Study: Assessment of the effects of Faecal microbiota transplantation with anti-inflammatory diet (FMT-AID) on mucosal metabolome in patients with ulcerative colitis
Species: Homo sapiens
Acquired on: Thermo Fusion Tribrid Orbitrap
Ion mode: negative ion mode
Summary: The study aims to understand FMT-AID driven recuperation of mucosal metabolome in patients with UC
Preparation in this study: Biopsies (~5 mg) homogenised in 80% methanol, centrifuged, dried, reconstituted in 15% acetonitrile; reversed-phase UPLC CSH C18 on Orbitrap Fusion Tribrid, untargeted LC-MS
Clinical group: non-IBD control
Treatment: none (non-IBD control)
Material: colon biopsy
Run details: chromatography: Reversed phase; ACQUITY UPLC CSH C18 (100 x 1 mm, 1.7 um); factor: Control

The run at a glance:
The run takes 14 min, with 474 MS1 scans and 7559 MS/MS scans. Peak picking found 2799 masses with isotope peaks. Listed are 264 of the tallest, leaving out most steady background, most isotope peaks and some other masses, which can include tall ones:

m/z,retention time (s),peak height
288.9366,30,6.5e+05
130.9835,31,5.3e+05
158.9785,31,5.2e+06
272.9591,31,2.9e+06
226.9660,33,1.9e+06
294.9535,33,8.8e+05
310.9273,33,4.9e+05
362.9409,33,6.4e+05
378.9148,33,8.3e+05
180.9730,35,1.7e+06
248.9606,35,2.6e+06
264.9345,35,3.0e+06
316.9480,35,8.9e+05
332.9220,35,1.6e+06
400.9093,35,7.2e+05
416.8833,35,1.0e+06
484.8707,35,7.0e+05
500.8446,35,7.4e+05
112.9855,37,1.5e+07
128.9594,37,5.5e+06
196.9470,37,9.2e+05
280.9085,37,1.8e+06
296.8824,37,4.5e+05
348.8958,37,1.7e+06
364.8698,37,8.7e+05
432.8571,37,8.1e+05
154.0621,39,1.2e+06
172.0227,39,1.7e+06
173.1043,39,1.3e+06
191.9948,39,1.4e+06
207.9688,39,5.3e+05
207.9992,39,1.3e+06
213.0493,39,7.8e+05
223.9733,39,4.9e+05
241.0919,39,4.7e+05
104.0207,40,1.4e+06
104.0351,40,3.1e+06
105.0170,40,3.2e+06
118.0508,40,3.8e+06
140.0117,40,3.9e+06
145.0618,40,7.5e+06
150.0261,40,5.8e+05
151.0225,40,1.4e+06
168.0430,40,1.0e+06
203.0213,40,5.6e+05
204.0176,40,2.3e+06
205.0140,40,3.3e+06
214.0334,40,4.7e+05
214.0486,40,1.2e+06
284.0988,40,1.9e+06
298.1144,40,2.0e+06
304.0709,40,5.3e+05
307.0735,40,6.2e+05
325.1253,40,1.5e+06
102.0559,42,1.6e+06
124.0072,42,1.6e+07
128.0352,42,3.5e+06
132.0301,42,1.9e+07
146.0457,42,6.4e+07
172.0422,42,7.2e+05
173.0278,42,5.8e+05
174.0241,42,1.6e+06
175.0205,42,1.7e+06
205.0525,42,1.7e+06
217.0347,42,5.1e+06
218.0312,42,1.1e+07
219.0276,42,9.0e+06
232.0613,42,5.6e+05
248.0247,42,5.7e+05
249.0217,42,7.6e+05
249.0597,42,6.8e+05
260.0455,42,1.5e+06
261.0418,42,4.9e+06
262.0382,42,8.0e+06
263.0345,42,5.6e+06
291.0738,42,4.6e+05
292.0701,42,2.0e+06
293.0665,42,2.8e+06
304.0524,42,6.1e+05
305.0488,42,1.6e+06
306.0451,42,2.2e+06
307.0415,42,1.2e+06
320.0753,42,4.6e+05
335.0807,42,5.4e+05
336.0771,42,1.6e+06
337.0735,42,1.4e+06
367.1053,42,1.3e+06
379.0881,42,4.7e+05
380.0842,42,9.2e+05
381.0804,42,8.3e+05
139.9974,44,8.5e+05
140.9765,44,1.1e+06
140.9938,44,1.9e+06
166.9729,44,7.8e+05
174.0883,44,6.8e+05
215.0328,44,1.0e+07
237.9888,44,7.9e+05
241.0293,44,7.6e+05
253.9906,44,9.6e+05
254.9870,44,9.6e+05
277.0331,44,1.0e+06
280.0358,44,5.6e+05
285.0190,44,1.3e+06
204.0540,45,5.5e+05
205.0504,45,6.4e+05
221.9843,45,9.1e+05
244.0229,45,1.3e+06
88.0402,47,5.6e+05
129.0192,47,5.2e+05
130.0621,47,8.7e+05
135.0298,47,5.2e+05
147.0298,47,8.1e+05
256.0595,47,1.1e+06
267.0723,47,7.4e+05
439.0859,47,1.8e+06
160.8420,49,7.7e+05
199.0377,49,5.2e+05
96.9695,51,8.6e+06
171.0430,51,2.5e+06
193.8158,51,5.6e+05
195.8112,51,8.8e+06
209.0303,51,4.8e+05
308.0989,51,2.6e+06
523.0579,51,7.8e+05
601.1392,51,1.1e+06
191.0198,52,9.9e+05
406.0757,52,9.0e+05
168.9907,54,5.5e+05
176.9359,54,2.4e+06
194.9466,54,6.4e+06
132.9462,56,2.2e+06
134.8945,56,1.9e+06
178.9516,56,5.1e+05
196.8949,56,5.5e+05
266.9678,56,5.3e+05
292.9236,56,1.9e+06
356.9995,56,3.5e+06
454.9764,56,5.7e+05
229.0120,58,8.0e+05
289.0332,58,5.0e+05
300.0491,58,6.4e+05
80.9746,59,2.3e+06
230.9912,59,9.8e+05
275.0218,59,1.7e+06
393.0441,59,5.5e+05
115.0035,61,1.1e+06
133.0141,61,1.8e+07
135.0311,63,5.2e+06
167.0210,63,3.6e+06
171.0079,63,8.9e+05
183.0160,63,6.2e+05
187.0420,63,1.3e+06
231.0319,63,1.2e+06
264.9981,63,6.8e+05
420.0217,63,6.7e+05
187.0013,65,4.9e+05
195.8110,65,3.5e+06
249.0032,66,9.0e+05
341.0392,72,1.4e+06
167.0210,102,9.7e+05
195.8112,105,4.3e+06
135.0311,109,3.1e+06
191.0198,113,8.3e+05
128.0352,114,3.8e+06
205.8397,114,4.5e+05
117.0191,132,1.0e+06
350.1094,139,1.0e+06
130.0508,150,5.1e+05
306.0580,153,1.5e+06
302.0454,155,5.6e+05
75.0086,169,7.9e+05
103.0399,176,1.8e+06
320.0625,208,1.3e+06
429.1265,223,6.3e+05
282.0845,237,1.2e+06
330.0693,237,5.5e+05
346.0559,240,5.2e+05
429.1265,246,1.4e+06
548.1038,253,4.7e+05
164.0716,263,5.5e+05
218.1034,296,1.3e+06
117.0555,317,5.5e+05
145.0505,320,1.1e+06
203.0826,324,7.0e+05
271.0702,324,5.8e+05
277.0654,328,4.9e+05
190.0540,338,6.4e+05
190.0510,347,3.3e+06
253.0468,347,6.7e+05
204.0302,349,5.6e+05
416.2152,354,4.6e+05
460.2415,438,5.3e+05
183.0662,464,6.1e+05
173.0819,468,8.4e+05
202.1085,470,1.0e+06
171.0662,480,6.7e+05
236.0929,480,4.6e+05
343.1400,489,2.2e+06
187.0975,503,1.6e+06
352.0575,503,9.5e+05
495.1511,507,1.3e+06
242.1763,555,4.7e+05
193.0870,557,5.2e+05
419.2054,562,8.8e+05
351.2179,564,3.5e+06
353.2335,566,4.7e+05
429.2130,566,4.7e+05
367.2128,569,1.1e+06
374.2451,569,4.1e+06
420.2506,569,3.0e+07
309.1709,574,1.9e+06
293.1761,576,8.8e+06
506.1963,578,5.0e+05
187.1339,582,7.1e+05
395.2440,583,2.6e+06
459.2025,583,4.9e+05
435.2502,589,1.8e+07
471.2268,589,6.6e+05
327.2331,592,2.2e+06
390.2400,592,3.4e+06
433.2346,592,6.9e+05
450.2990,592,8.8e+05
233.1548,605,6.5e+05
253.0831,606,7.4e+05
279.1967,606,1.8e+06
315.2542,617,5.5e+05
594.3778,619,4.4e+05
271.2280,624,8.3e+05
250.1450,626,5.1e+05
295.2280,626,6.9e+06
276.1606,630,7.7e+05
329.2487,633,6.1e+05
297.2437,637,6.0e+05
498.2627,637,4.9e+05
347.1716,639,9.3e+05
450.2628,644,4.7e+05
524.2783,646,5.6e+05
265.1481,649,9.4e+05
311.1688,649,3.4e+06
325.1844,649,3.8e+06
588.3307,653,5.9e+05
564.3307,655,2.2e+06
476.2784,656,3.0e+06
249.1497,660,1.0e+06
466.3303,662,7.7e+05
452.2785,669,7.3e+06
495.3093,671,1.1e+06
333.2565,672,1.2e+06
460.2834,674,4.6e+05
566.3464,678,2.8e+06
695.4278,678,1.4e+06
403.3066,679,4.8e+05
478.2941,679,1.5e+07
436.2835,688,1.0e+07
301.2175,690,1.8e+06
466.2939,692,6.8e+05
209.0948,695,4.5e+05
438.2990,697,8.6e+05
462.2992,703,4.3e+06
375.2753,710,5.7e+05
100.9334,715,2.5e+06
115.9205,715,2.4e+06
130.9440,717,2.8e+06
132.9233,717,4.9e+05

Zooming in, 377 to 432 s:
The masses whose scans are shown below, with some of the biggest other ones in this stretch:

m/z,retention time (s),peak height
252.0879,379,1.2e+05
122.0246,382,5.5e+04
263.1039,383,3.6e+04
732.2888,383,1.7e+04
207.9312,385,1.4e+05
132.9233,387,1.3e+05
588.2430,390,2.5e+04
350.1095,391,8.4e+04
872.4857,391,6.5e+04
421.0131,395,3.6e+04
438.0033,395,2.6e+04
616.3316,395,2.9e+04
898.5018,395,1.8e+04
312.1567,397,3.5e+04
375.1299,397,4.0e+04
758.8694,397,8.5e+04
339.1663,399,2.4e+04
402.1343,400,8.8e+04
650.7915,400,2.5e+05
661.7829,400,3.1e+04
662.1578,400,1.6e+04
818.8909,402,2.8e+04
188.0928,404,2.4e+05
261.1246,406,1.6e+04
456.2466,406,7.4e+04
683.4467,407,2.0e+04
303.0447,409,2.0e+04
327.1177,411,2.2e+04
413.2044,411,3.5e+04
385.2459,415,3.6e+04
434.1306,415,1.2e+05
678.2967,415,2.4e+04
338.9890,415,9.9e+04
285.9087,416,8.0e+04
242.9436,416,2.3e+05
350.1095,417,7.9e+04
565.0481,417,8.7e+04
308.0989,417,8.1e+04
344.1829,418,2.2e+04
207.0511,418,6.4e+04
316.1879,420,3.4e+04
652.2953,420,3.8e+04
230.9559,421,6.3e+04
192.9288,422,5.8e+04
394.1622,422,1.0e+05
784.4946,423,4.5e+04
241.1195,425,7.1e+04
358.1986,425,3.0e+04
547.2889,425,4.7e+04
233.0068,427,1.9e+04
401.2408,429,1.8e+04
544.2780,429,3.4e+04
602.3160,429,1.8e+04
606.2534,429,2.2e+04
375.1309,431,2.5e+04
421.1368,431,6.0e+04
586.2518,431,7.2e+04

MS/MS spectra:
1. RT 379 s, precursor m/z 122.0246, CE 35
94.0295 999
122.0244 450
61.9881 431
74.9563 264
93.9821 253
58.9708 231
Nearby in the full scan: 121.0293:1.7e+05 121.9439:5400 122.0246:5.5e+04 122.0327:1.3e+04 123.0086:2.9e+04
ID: Best ion formula, uncertain: C6H4NO2-. This scan alone may not settle the call.

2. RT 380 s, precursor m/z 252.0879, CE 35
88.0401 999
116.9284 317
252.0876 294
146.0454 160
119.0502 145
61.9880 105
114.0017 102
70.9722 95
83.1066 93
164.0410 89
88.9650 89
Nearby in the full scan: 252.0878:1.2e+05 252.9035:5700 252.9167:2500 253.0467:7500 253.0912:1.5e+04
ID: Best ion formula, uncertain: C12H14NO5-.
Fragment ions:
  88.0401: C3H6NO2-
  119.0502: C8H7O-
  146.0454: C5H8NO4-
  252.0876: precursor

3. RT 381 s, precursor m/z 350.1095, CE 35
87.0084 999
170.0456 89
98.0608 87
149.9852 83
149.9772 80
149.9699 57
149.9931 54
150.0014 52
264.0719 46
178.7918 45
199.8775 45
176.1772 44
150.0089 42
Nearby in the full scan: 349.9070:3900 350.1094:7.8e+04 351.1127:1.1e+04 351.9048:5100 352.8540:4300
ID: Likely formula C13H21NO10 ([M-H]-, ion C13H20NO10-). Likely class: Organooxygen compounds. This scan alone may not settle the call.
Fragment ions:
  87.0084: C3H3O3-
  98.0608: C5H8NO-
  170.0456: C7H8NO4-
  264.0719: C9H14NO8-
Candidates for C13H21NO10 [M-H]-, with the chance of each:
  N-Acetyl-9-O-acetylneuraminic acid, CC(=O)NC1C(O)CC(O)(C(=O)O)OC1C(O)C(O)COC(C)=O 35%
  7-O-Acetyl-N-acetylneuraminic acid, CC(=O)NC1C(O)CC(O)(C(=O)O)OC1C(OC(C)=O)C(O)CO 10%
  CC(=O)NC1C(OC(C)=O)CC(O)(C(=O)O)OC1C(O)C(O)CO 6%
  other 49%

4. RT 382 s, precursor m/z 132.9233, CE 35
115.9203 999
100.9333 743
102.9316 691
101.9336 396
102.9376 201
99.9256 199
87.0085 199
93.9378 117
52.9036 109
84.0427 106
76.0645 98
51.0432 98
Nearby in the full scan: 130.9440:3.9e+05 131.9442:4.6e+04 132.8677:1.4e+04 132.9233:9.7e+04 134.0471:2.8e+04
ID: Reads as inorganic or metal-containing ion.

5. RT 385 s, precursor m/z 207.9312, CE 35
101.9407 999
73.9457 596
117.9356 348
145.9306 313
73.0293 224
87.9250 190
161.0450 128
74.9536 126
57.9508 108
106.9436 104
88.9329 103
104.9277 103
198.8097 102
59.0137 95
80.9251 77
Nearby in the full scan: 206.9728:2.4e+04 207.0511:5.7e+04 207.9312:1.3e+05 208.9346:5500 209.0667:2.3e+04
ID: Reads as inorganic or metal-containing ion.

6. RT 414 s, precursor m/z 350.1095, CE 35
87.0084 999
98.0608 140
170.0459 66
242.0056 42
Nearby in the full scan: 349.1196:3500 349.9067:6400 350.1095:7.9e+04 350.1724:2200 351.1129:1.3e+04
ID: Likely formula C13H21NO10 ([M-H]-, ion C13H20NO10-).
Fragment ions:
  87.0084: C3H3O3-
  98.0608: C5H8NO-
  170.0459: C7H8NO4-
Candidates for C13H21NO10 [M-H]-, with the chance of each:
  N-Acetyl-9-O-acetylneuraminic acid, CC(=O)NC1C(O)CC(O)(C(=O)O)OC1C(O)C(O)COC(C)=O 47%
  7-O-Acetyl-N-acetylneuraminic acid, CC(=O)NC1C(O)CC(O)(C(=O)O)OC1C(OC(C)=O)C(O)CO 10%
  CC(=O)NC(C(O)CC(=O)C(=O)O)C(O)C(O)C(O)COC(C)=O 5%
  CC(=O)NC1C(O)CC(O)(C(=O)O)OC1C(O)C(CO)OC(C)=O 4%
  CC(=O)NC1C(OC(C)=O)CC(O)(C(=O)O)OC1C(O)C(O)CO 3%
  other 31%

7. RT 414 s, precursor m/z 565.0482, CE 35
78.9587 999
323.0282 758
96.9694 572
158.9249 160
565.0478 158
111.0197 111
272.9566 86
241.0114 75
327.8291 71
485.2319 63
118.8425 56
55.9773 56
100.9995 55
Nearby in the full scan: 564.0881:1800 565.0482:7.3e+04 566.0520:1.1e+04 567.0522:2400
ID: Putatively Uridine diphosphate glucose (C15H24N2O17P2, [M-H]-): O=c1nc(O)ccn1C1OC(COP(=O)(O)OP(=O)(O)OC2OC(CO)C(O)C(O)C2O)C(O)C1O A positional isomer or stereoisomer could give the same spectrum. (Nucleosides, nucleotides, and analogues > Pyrimidine nucleotides).
Fragment ions:
  78.9587: O3P-
  96.9694: H2O4P-
  111.0197: C4H3N2O2-
  241.0114: C6H10O8P-
  272.9566: C5H7O9P2-
  323.0282: C9H12N2O9P-
  565.0478: precursor

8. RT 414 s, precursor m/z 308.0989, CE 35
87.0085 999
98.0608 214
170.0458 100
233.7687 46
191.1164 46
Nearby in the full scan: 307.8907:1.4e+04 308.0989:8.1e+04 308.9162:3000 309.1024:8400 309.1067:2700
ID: Composition C11H18NO9-; not identified further. Likely class: Organooxygen compounds.
Fragment ions:
  87.0085: C3H3O3-
  98.0608: C5H8NO-
  170.0458: C7H8NO4-

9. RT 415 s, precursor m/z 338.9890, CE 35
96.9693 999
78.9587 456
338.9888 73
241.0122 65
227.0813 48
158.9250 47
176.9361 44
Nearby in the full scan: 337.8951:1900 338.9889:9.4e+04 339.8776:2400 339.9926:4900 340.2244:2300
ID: Likely formula C6H14O12P2 ([M-H]-, ion C6H13O12P2-). Likely class: Organooxygen compounds.
Fragment ions:
  78.9587: O3P-
  96.9693: H2O4P-
  241.0122: C6H10O8P-
  338.9888: precursor

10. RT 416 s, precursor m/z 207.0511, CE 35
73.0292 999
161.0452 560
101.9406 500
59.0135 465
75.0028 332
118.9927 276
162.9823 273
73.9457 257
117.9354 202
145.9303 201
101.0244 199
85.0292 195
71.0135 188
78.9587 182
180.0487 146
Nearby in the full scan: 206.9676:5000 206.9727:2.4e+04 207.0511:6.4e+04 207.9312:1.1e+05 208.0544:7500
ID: Composition C7H11O7-; not identified further.
Fragment ions:
  59.0135: C2H3O2-
  71.0135: C3H3O2-
  73.0292: C3H5O2-
  85.0292: C4H5O2-
  101.0244: C4H5O3-
  161.0452: C6H9O5-

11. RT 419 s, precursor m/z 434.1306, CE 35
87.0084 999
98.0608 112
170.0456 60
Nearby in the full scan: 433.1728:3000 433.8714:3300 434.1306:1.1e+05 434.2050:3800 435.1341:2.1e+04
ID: Best ion formula, uncertain: C17H24NO12-.
Fragment ions:
  87.0084: C3H3O3-
  98.0608: C5H8NO-
  170.0456: C7H8NO4-
Candidates for C17H25NO12 [M-H]-, with the chance of each:
  CC(=O)NC1C(O)CC(O)(C(=O)O)OC1C(OC(C)=O)C(COC(C)=O)OC(C)=O 33%
  other 67%

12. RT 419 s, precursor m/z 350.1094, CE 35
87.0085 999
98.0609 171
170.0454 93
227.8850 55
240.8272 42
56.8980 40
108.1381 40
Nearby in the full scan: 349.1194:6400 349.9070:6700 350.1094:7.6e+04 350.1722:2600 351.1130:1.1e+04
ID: Likely formula C13H21NO10 ([M-H]-, ion C13H20NO10-). Likely class: Organooxygen compounds.
Fragment ions:
  87.0085: C3H3O3-
  98.0609: C5H8NO-
  170.0454: C7H8NO4-
Candidates for C13H21NO10 [M-H]-, with the chance of each:
  N-Acetyl-9-O-acetylneuraminic acid, CC(=O)NC1C(O)CC(O)(C(=O)O)OC1C(O)C(O)COC(C)=O 49%
  7-O-Acetyl-N-acetylneuraminic acid, CC(=O)NC1C(O)CC(O)(C(=O)O)OC1C(OC(C)=O)C(O)CO 11%
  CC(=O)NC1C(OC(C)=O)CC(O)(C(=O)O)OC1C(O)C(O)CO 6%
  CC(=O)NC1C(O)CC(O)(C(=O)O)OC1C(O)C(CO)OC(C)=O 4%
  other 30%

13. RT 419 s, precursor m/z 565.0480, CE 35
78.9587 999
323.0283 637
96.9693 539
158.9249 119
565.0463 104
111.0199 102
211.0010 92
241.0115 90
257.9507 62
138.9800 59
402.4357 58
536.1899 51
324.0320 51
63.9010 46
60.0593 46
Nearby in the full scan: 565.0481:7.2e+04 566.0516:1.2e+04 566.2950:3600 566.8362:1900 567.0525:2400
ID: C15H24N2O17P2, seen as [M-H]-. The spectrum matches Uridine diphosphate glucose, O=c1nc(O)ccn1C1OC(COP(=O)(O)OP(=O)(O)OC2OC(CO)C(O)C(O)C2O)C(O)C1O (MSI level 2). A positional isomer or stereoisomer could give the same spectrum. Compound class: Nucleosides, nucleotides, and analogues / Pyrimidine nucleotides.
Fragment ions:
  78.9587: O3P-
  96.9693: H2O4P-
  111.0199: C4H3N2O2-
  138.9800: C2H4O5P-
  211.0010: C5H8O7P-
  241.0115: C6H10O8P-
  323.0283: C9H12N2O9P-
  565.0463: precursor

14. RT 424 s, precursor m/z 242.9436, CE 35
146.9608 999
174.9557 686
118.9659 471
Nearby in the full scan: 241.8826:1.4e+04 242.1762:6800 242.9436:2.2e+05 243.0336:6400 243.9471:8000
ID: Reads as inorganic or metal-containing ion. This scan alone may not settle the call.

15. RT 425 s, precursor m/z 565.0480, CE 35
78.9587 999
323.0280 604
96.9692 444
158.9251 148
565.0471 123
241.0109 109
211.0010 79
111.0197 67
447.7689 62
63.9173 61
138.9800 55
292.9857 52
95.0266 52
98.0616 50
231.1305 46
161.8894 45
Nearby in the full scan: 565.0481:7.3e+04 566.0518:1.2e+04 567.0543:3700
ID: Level 2: Uridine diphosphate glucose | C15H24N2O17P2 | [M-H]- | O=c1nc(O)ccn1C1OC(COP(=O)(O)OP(=O)(O)OC2OC(CO)C(O)C(O)C2O)C(O)C1O Isomers are not excluded.
Fragment ions:
  78.9587: O3P-
  96.9692: H2O4P-
  111.0197: C4H3N2O2-
  138.9800: C2H4O5P-
  211.0010: C5H8O7P-
  241.0109: C6H10O8P-
  323.0280: C9H12N2O9P-
  565.0471: precursor

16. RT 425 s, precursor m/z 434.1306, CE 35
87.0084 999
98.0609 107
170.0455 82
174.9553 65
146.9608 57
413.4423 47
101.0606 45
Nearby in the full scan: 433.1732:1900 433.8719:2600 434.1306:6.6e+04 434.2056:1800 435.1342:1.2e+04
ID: Best ion formula, uncertain: C17H24NO12-.
Fragment ions:
  87.0084: C3H3O3-
  98.0609: C5H8NO-
  101.0606: C5H9O2-
  170.0455: C7H8NO4-
Candidates for C17H25NO12 [M-H]-, with the chance of each:
  CC(=O)NC1C(O)CC(O)(C(=O)O)OC1C(OC(C)=O)C(COC(C)=O)OC(C)=O 33%
  other 67%

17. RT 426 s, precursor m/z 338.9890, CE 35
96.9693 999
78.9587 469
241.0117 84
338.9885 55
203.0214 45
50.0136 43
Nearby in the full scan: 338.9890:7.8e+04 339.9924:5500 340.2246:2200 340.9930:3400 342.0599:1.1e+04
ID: Likely formula C6H14O12P2 ([M-H]-, ion C6H13O12P2-). Likely class: Organooxygen compounds.
Fragment ions:
  78.9587: O3P-
  96.9693: H2O4P-
  241.0117: C6H10O8P-
  338.9885: precursor

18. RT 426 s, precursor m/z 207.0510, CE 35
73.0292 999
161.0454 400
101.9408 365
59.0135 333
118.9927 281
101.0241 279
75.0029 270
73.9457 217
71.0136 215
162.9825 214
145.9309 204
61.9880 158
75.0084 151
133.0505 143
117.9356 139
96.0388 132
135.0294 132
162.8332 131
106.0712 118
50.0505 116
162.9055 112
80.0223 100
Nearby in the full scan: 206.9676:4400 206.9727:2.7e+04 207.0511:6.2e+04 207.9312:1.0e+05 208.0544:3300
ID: Composition C7H11O7-; not identified further.
Fragment ions:
  59.0135: C2H3O2-
  71.0136: C3H3O2-
  73.0292: C3H5O2-
  75.0084: C2H3O3-
  101.0241: C4H5O3-
  133.0505: C5H9O4-
  135.0294: C4H7O5-
  161.0454: C6H9O5-

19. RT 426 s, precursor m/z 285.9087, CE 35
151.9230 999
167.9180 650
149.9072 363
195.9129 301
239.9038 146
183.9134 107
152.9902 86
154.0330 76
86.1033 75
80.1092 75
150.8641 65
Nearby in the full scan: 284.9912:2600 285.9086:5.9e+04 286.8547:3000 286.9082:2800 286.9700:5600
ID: Reads as inorganic or metal-containing ion.

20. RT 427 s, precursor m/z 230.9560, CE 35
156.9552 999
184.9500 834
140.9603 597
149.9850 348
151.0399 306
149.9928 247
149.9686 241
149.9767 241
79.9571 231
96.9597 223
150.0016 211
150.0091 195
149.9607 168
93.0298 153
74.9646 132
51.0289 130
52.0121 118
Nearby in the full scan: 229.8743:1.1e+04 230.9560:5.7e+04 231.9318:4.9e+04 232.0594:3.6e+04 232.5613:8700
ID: Reads as inorganic or metal-containing ion.

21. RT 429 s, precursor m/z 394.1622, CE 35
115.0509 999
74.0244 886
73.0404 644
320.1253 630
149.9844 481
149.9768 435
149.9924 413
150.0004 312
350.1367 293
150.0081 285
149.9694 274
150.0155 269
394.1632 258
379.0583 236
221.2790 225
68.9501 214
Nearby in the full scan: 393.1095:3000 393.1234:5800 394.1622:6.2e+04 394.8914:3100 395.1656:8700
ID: Composition C18H24N3O7-; not identified further. Likely class: Polypeptides. This scan alone may not settle the call.
Fragment ions:
  73.0404: C2H5N2O-
  74.0244: C2H4NO2-
  115.0509: C4H7N2O2-
  320.1253: C15H18N3O5-
  394.1632: precursor

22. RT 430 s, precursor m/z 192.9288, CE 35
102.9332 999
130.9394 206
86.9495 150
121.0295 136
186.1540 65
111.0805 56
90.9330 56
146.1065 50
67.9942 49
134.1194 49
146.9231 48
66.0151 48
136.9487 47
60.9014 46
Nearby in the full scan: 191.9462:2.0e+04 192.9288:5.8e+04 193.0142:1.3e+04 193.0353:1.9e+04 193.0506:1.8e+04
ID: Reads as inorganic or metal-containing ion. The spectrum may be mixed.

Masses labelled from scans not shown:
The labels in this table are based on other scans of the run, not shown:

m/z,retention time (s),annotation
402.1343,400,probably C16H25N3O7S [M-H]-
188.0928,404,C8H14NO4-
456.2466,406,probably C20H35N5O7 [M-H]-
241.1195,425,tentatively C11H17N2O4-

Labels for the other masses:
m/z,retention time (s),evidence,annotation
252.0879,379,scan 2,tentatively C12H14NO5-
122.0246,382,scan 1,tentatively C6H4NO2-
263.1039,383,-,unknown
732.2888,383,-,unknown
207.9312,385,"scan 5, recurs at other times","probably an inorganic or metal-containing ion (perhaps background, or a peak's tail)"
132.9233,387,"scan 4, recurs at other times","probably an inorganic or metal-containing ion (perhaps background, or a peak's tail)"
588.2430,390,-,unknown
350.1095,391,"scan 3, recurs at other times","probably C13H21NO10 [M-H]- (perhaps background, or a peak's tail)"
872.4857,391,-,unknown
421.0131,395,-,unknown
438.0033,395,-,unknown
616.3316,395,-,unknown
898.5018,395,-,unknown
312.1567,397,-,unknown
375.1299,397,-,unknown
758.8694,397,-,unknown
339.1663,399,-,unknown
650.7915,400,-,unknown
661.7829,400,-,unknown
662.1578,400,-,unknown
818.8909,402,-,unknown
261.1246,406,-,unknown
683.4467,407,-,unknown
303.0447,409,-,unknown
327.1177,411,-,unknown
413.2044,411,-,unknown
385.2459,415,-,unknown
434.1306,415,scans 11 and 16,tentatively C17H24NO12-
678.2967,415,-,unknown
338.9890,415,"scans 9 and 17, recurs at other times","probably C6H14O12P2 [M-H]- (perhaps background, or a peak's tail)"
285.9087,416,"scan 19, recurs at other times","probably an inorganic or metal-containing ion (perhaps background, or a peak's tail)"
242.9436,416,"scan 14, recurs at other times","probably an inorganic or metal-containing ion (perhaps background, or a peak's tail)"
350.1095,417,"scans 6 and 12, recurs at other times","probably C13H21NO10 [M-H]- (perhaps background, or a peak's tail)"
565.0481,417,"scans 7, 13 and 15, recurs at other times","putatively Uridine diphosphate glucose or an isomer, C15H24N2O17P2 [M-H]- (perhaps background, or a peak's tail)"
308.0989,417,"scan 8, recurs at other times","C11H18NO9- (perhaps background, or a peak's tail)"
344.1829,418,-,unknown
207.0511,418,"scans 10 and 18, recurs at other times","C7H11O7- (perhaps background, or a peak's tail)"
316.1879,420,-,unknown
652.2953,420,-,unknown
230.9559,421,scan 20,probably an inorganic or metal-containing ion
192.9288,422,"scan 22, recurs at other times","probably an inorganic or metal-containing ion (perhaps background, or a peak's tail)"
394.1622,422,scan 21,probably C18H24N3O7-
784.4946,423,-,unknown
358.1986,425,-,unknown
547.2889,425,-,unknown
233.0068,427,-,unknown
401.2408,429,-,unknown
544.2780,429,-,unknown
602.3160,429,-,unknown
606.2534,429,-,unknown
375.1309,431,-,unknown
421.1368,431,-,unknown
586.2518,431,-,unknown